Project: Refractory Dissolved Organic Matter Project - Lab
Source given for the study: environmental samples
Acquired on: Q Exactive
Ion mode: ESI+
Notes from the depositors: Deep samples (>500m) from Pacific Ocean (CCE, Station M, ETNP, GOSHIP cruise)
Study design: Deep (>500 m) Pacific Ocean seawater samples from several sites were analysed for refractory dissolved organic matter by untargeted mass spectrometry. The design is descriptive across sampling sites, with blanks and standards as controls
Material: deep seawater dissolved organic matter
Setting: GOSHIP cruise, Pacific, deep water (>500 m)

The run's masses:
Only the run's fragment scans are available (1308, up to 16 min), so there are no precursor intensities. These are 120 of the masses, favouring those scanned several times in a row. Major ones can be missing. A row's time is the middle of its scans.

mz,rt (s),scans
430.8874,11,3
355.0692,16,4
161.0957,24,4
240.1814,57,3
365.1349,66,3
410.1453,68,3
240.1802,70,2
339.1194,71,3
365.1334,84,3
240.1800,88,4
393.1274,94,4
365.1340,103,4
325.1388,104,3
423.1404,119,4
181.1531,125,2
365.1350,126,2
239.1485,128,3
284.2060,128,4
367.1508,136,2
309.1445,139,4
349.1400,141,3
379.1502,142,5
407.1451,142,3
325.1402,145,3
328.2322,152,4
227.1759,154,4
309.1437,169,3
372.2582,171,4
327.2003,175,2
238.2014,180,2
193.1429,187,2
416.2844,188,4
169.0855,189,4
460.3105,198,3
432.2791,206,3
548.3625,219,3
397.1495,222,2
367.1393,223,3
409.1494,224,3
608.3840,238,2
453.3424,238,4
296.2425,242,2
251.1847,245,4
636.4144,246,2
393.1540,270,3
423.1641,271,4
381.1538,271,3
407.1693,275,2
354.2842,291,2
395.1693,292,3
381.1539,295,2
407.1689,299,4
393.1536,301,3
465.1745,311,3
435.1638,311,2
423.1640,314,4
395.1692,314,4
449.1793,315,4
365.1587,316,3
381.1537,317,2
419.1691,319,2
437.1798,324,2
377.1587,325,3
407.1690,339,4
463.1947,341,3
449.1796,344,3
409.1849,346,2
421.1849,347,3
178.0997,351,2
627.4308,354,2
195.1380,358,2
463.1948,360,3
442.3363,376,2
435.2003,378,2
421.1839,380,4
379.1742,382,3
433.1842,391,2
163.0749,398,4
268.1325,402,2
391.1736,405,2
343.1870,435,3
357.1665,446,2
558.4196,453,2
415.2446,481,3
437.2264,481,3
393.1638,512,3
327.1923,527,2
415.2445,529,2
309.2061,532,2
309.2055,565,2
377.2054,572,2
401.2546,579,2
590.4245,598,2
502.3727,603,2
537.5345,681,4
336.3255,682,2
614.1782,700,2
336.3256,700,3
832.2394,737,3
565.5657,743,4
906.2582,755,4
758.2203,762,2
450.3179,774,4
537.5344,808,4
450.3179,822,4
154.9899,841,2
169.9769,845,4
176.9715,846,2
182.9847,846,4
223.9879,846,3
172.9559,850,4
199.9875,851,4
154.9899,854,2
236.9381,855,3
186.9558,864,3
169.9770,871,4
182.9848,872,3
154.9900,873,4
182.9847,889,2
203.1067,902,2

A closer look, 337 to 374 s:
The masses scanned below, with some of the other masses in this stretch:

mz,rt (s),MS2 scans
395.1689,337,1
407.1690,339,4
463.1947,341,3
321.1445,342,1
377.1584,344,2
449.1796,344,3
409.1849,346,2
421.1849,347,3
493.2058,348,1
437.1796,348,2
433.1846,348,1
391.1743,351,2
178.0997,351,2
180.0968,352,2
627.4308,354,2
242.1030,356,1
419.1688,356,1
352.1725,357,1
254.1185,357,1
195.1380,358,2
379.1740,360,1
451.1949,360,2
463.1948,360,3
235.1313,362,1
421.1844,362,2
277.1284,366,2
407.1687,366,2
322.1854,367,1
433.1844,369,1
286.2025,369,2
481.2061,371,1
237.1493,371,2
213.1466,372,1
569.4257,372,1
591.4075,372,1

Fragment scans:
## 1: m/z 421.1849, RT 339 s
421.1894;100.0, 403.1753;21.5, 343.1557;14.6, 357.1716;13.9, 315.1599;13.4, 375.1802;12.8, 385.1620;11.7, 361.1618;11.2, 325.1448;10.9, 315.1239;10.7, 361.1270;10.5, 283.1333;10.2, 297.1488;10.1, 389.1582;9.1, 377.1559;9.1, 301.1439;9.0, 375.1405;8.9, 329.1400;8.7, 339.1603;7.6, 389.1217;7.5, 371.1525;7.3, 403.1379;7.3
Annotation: Mass differences fit CH4O to 389.1582, 2 H2O to 385.1620.

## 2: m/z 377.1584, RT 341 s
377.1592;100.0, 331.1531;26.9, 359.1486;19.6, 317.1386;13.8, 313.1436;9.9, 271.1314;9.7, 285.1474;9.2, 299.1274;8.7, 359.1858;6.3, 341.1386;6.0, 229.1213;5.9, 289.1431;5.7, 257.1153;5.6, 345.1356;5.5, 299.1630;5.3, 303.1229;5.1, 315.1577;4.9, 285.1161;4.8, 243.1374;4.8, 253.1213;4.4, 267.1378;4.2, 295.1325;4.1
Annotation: Ion C20H25O7+, likely [M+H]+ of C20H24O7; structure open.
Peak assignments:
- 377.1592: C20H25O7+ precursor
- 359.1486: C20H23O6+ loss of H2O
- 331.1531: C19H23O5+ loss of CH2O2
- 315.1577: C19H23O4+ loss of CH2O3
- 299.1630: C19H23O3+ loss of CH2O4
- 299.1274: C18H19O4+ loss of C2H6O3
- 295.1325: C19H19O3+
- 289.1431: C17H21O4+ loss of C3H4O3
- 285.1474: C18H21O3+ loss of C2H4O4
- 271.1314: C17H19O3+ loss of C3H6O4
- 267.1378: C18H19O2+ loss of C2H6O5
- 257.1153: C16H17O3+ loss of C4H8O4
- 253.1213: C17H17O2+ loss of C3H8O5
- 243.1374: C16H19O2+ loss of C4H6O5
- 229.1213: C15H17O2+ loss of C5H8O5

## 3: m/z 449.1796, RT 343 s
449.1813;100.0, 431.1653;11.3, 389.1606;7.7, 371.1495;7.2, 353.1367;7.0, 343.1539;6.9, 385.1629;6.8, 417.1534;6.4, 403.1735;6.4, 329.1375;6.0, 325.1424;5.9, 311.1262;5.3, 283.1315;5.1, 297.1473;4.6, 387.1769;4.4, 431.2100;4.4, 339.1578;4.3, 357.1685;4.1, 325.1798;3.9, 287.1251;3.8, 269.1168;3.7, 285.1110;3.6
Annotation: Tentative composition C23H29O9+.
Peak assignments:
- 449.1813: C23H29O9+ precursor
- 417.1534: C22H25O8+ loss of CH4O
- 403.1735: C22H27O7+ loss of CH2O2
- 385.1629: C22H25O6+ loss of CH2O2 + H2O
- 357.1685: C21H25O5+ loss of C2H4O4
- 353.1367: C21H21O5+
- 343.1539: C20H23O5+ loss of C3H6O4
- 339.1578: C21H23O4+ loss of C2H6O5
- 329.1375: C19H21O5+ loss of C4H8O4
- 325.1424: C20H21O4+ loss of C3H8O5
- 311.1262: C19H19O4+ loss of C4H10O5
- 297.1473: C19H21O3+ loss of C4H8O6
- 285.1110: C17H17O4+ loss of C6H12O5
- 283.1315: C18H19O3+ loss of C5H10O6
- 269.1168: C17H17O3+ loss of C6H12O6

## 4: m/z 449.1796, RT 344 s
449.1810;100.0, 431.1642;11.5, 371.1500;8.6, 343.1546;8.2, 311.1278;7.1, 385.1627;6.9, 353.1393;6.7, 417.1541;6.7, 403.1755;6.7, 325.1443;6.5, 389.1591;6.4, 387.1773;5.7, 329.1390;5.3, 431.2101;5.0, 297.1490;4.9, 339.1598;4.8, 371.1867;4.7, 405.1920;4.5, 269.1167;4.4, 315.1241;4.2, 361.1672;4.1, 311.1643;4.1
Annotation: Tentative composition C23H29O9+. This scan alone may not settle the call.

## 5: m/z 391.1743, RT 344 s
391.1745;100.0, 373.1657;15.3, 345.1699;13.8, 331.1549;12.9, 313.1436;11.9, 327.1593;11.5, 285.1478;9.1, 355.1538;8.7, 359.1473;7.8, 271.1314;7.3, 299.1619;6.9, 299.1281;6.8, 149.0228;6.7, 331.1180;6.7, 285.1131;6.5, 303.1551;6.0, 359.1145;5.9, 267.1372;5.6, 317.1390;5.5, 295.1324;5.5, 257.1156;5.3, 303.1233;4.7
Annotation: Ion C21H27O7+, likely [M+H]+ of C21H26O7; structure open.

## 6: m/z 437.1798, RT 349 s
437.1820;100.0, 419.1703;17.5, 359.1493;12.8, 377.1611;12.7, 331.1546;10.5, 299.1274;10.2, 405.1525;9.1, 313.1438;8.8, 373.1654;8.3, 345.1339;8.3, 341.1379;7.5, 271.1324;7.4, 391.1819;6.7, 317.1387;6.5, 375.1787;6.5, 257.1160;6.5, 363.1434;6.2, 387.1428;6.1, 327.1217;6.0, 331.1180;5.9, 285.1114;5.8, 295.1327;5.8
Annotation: Formula candidates: C23H25N4O5+, score 0.15. Mass differences fit CH4O to 405.1525, C6H12O6 to 257.1160.

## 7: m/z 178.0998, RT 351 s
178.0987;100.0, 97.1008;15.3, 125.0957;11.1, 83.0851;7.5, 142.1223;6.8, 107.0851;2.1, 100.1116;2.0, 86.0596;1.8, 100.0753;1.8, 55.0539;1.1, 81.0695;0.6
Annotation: Tentatively 8-chlorooctanamide, NC(=O)CCCCCCCCl (C8H16ClNO, [M+H]+). Likely class: Fatty Acyls.
Peak assignments:
- 178.0987: C8H17ClNO+ precursor
- 142.1223: C8H16NO+ loss of HCl
- 100.1116: C6H14N+ loss of C2H3ClO
- 100.0753: C5H10NO+ loss of C3H7Cl
- 97.1008: C7H13+ loss of CH4ClNO
- 86.0596: C4H8NO+ loss of C4H9Cl
- 83.0851: C6H11+ loss of C2H6ClNO
- 81.0695: C6H9+
- 55.0539: C4H7+ loss of C4H10ClNO
Possible structures for C8H16ClNO [M+H]+ (probability):
- 8-chlorooctanamide, NC(=O)CCCCCCCCl 64%
- something else 36%

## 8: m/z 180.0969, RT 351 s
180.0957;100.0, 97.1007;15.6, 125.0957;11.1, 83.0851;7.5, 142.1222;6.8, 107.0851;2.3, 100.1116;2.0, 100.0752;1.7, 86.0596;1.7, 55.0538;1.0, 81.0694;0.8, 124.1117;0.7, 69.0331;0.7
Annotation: By mass alone: 107.0851 C8H11+.

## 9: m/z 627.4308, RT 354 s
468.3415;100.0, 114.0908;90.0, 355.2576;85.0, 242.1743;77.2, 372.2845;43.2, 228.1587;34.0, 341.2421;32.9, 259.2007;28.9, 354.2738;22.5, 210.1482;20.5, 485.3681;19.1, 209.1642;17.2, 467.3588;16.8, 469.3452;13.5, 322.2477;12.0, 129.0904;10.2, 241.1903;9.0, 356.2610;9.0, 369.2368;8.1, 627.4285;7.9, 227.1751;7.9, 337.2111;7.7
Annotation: Tentatively COC(=O)CCCCCNC(=O)CCCCCNC(=O)CCCCCNC(=O)CCCCCNC(=O)CCCCC(=O)OC (C32H58N4O8, [M+H]+). Likely class: Fatty Acyls.
Peak assignments:
- 627.4285: C32H59N4O8+ precursor
- 485.3681: C25H49N4O5+ loss of C7H10O3
- 468.3415: C25H46N3O5+ loss of C7H13NO3
- 372.2845: C19H38N3O4+
- 369.2368: C19H33N2O5+
- 355.2576: C19H35N2O4+
- 354.2738: C19H36N3O3+
- 341.2421: C18H33N2O4+
- 337.2111: C18H29N2O4+
- 322.2477: C18H32N3O2+
- 259.2007: C13H27N2O3+
- 242.1743: C13H24NO3+
- 241.1903: C13H25N2O2+
- 228.1587: C12H22NO3+
- 227.1751: C12H23N2O2+
- 210.1482: C12H20NO2+
- 209.1642: C12H21N2O+
- 129.0904: C7H13O2+
- 114.0908: C6H12NO+
Possible structures for C32H58N4O8 [M+H]+ (probability):
- COC(=O)CCCCCNC(=O)CCCCCNC(=O)CCCCCNC(=O)CCCCCNC(=O)CCCCC(=O)OC 55%
- something else 45%

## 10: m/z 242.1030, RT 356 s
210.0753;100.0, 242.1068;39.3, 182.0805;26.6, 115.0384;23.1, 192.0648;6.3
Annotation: Ion C11H16NO5+, likely [M+H]+ of C11H15NO5; structure open.
Peak assignments:
- 210.0753: C10H12NO4+ loss of CH4O
- 192.0648: C10H10NO3+
- 182.0805: C9H12NO3+ loss of C2H4O2
- 115.0384: C5H7O3+ loss of C6H9NO2

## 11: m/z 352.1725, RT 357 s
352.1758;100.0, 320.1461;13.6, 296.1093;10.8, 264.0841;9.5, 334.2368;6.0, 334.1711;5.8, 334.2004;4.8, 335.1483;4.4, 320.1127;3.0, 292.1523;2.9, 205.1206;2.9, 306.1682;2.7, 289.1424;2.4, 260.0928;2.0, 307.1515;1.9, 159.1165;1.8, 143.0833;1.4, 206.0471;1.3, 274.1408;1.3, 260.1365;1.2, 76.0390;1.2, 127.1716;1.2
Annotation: Mass differences fit CH4O to 320.1461, CH3NO to 307.1515, C4H8 to 296.1093. By mass alone: 159.1165 C12H15+, 76.0390 C2H6NO2+.

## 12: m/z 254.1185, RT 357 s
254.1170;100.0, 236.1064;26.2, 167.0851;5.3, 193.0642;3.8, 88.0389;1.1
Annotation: Tentative composition C16H16NO2+.
Peak assignments:
- 254.1170: C16H16NO2+ precursor
- 236.1064: C16H14NO+ loss of H2O
- 193.0642: C14H9O+ loss of C2H7NO
- 167.0851: C13H11+ loss of C3H5NO2
- 88.0389: C3H6NO2+ loss of C13H10

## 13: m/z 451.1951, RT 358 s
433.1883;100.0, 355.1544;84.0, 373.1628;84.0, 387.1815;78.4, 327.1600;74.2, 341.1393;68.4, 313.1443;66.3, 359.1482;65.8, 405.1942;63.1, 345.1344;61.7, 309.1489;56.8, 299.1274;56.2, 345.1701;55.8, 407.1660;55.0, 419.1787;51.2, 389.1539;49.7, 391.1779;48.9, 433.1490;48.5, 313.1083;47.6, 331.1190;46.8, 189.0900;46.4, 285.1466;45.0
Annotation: Tentative composition C23H31O9+. This scan alone may not settle the call.

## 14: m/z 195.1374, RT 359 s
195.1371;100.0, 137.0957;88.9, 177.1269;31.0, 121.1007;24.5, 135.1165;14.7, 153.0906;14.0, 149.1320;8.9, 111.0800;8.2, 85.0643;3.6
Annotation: Composition C12H19O2+; not identified further.
Peak assignments:
- 195.1371: C12H19O2+ precursor
- 177.1269: C12H17O+ loss of H2O
- 153.0906: C9H13O2+ loss of C3H6
- 149.1320: C11H17+ loss of CH2O2
- 137.0957: C9H13O+ loss of C3H6O
- 135.1165: C10H15+ loss of C2H4O2
- 121.1007: C9H13+ loss of C3H6O2
- 111.0800: C7H11O+ loss of C5H8O
- 85.0643: C5H9O+ loss of C7H10O

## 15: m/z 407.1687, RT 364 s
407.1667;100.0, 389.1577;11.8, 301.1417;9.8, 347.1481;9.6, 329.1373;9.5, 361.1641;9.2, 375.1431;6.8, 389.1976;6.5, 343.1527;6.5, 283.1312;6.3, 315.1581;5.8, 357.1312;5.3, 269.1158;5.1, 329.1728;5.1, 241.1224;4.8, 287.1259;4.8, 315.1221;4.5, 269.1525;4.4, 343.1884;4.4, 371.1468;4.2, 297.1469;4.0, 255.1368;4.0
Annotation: Ion C21H27O8+, likely [M+H]+ of C21H26O8; structure open.
Peak assignments:
- 407.1667: C21H27O8+ precursor
- 389.1577: C21H25O7+ loss of H2O
- 375.1431: C20H23O7+ loss of CH4O
- 371.1468: C21H23O6+ loss of 2 H2O
- 361.1641: C20H25O6+ loss of CH2O2
- 357.1312: C20H21O6+
- 347.1481: C19H23O6+ loss of C2H4O2
- 343.1527: C20H23O5+ loss of CH2O2 + H2O
- 329.1728: C20H25O4+ loss of CH2O4
- 329.1373: C19H21O5+ loss of C2H6O3
- 315.1581: C19H23O4+ loss of C2H4O4
- 315.1221: C18H19O5+ loss of C3H8O3
- 301.1417: C18H21O4+ loss of C3H6O4
- 297.1469: C19H21O3+ loss of C2H6O5
- 287.1259: C17H19O4+ loss of C4H8O4
- 283.1312: C18H19O3+ loss of C3H8O5
- 269.1525: C18H21O2+ loss of C3H6O6
- 269.1158: C17H17O3+ loss of C4H10O5
- 255.1368: C17H19O2+ loss of C4H8O6

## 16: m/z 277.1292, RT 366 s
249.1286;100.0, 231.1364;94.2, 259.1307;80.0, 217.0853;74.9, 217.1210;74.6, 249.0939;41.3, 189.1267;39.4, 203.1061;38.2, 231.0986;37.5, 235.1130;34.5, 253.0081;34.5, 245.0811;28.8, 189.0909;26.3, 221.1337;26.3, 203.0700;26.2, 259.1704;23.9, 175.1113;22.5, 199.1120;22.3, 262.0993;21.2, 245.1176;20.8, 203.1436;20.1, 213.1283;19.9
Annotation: Not annotated.

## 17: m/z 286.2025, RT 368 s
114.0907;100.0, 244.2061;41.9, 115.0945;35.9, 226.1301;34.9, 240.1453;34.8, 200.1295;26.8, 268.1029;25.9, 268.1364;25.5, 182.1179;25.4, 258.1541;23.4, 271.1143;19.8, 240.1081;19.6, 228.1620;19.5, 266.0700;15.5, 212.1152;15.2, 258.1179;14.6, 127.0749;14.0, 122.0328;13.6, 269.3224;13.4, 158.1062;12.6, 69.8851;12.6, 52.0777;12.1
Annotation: By mass alone: 127.0749 C7H11O2+, 114.0907 C6H12NO+.

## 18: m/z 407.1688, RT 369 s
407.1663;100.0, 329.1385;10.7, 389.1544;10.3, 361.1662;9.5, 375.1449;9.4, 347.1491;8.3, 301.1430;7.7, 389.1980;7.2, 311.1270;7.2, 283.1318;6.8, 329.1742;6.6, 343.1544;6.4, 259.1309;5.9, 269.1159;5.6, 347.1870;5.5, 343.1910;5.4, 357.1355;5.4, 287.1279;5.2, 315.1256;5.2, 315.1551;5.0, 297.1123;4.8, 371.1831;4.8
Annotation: Composition C21H27O8+; not identified further.

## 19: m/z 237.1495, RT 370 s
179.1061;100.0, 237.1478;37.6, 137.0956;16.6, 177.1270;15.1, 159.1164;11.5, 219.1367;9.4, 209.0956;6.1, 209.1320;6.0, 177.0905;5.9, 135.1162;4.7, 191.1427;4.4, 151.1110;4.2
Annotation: By mass alone: 159.1164 C12H15+, 137.0956 C9H13O+.

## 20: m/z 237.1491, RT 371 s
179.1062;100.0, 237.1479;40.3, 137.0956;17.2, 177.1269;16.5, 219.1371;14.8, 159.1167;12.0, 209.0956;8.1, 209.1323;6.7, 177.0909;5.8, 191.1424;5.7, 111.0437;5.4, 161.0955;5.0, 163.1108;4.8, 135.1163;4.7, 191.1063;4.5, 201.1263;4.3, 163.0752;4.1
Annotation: Ion C14H21O3+, likely [M+H]+ of C14H20O3; structure open.
Peak assignments:
- 237.1479: C14H21O3+ precursor
- 219.1371: C14H19O2+ loss of H2O
- 201.1263: C14H17O+ loss of 2 H2O
- 191.1424: C13H19O+ loss of CH2O2
- 191.1063: C12H15O2+ loss of C2H6O
- 179.1062: C11H15O2+ loss of C3H6O
- 177.1269: C12H17O+ loss of C2H4O2
- 177.0909: C11H13O2+ loss of C3H8O
- 163.1108: C11H15O+ loss of C3H6O2
- 163.0752: C10H11O2+ loss of C4H10O
- 161.0955: C11H13O+ loss of C3H8O2
- 159.1167: C12H15+ loss of C2H6O3
- 137.0956: C9H13O+ loss of C5H8O2
- 135.1163: C10H15+ loss of C4H6O3
- 111.0437: C6H7O2+ loss of C8H14O
Possible structures for C14H20O3 [M+H]+ (probability):
- CC(=O)C=C(C)C12OOC(C=C1C)CC2(C)C 37%
- CC(=O)C=C(C)C12OC1(C)C1OC1CC2(C)C 6%
- something else 57%

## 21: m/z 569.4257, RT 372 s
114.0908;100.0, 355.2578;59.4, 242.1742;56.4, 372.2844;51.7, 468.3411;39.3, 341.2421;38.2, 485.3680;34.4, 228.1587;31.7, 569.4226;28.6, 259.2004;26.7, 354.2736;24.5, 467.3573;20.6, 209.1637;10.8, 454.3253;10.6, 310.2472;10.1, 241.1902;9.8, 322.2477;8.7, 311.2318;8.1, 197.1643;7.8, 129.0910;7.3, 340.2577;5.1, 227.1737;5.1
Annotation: Ion C30H57N4O6+, likely [M+H]+ of C30H56N4O6; structure open. Likely class: Fatty Acyls.
Peak assignments:
- 569.4226: C30H57N4O6+ precursor
- 485.3680: C25H49N4O5+ loss of C5H8O
- 468.3411: C25H46N3O5+ loss of C5H11NO
- 467.3573: C25H47N4O4+ loss of C5H10O2
- 454.3253: C24H44N3O5+ loss of C6H13NO
- 372.2844: C19H38N3O4+ loss of C11H19NO2
- 355.2578: C19H35N2O4+
- 354.2736: C19H36N3O3+
- 341.2421: C18H33N2O4+
- 340.2577: C18H34N3O3+
- 322.2477: C18H32N3O2+
- 311.2318: C17H31N2O3+
- 310.2472: C17H32N3O2+
- 259.2004: C13H27N2O3+
- 242.1742: C13H24NO3+
- 241.1902: C13H25N2O2+
- 228.1587: C12H22NO3+
- 227.1737: C12H23N2O2+
- 209.1637: C12H21N2O+
- 197.1643: C11H21N2O+
- 129.0910: C7H13O2+
- 114.0908: C6H12NO+
Possible structures for C30H56N4O6 [M+H]+ (probability):
- CCCCC(=O)NCCCCCC(=O)NCCCCCC(=O)NCCCCCC(=O)NCCCCCC(=O)OC (in silico) 14%
- something else 86%

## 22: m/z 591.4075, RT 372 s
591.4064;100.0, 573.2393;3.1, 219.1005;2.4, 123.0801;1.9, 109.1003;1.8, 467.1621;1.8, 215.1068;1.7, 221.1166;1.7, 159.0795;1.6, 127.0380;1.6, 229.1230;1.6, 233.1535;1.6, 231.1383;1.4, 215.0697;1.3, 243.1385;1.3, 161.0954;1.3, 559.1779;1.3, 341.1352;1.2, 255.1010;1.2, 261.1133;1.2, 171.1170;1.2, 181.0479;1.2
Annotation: Comes out with scan 21, and the two masses fit one molecule, C30H56N4O6, as [M+H]+ there and [M+Na]+ here. The ion is then C30H56N4NaO6+.
Peak assignments:
- 591.4064: C30H56N4NaO6+ precursor
- 255.1010: C16H15O3+
- 233.1535: C15H21O2+
- 221.1166: C13H17O3+
- 219.1005: C13H15O3+
- 215.0697: C13H11O3+
- 171.1170: C13H15+
- 161.0954: C11H13O+
- 159.0795: C11H11O+
- 127.0380: C6H7O3+
- 123.0801: C8H11O+
- 109.1003: C8H13+

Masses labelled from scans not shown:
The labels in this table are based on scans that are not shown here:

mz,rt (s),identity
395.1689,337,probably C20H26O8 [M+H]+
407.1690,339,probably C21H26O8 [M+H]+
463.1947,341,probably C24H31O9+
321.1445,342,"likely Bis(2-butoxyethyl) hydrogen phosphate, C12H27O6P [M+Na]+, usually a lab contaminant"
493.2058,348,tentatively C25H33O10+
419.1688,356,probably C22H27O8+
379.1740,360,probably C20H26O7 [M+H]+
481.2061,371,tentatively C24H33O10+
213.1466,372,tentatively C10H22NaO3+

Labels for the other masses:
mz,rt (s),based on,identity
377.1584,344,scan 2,probably C20H24O7 [M+H]+
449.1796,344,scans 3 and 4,tentatively C23H29O9+
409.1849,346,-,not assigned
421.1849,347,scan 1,not assigned
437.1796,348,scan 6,not assigned
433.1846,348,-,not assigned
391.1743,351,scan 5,probably C21H26O7 [M+H]+
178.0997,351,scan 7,"tentatively 8-chlorooctanamide, C8H16ClNO [M+H]+"
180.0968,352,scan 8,not assigned
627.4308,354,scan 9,"tentatively COC(=O)CCCCCNC(=O)CCCCCNC(=O)CCCCCNC(=O)CCCCCNC(=O)CCCCC(=O)OC, C32H58N4O8 [M+H]+, usually a lab contaminant"
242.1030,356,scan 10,probably C11H15NO5 [M+H]+
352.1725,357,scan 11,not assigned
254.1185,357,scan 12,tentatively C16H16NO2+
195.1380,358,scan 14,C12H19O2+
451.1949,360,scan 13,tentatively C23H31O9+
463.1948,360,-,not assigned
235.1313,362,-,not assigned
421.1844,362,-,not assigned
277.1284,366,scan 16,not assigned
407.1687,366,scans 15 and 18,probably C21H26O8 [M+H]+
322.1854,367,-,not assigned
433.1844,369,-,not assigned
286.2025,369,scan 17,not assigned
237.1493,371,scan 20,probably C14H20O3 [M+H]+
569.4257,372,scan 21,probably C30H56N4O6 [M+H]+
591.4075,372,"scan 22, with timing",probably [M+Na]+ of the molecule that gives 569.4257 (C30H56N4O6)

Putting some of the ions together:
- At 372 s, 2 masses probably come from one molecule, C30H56N4O6: 569.4257 [M+H]+ and 591.4075 [M+Na]+.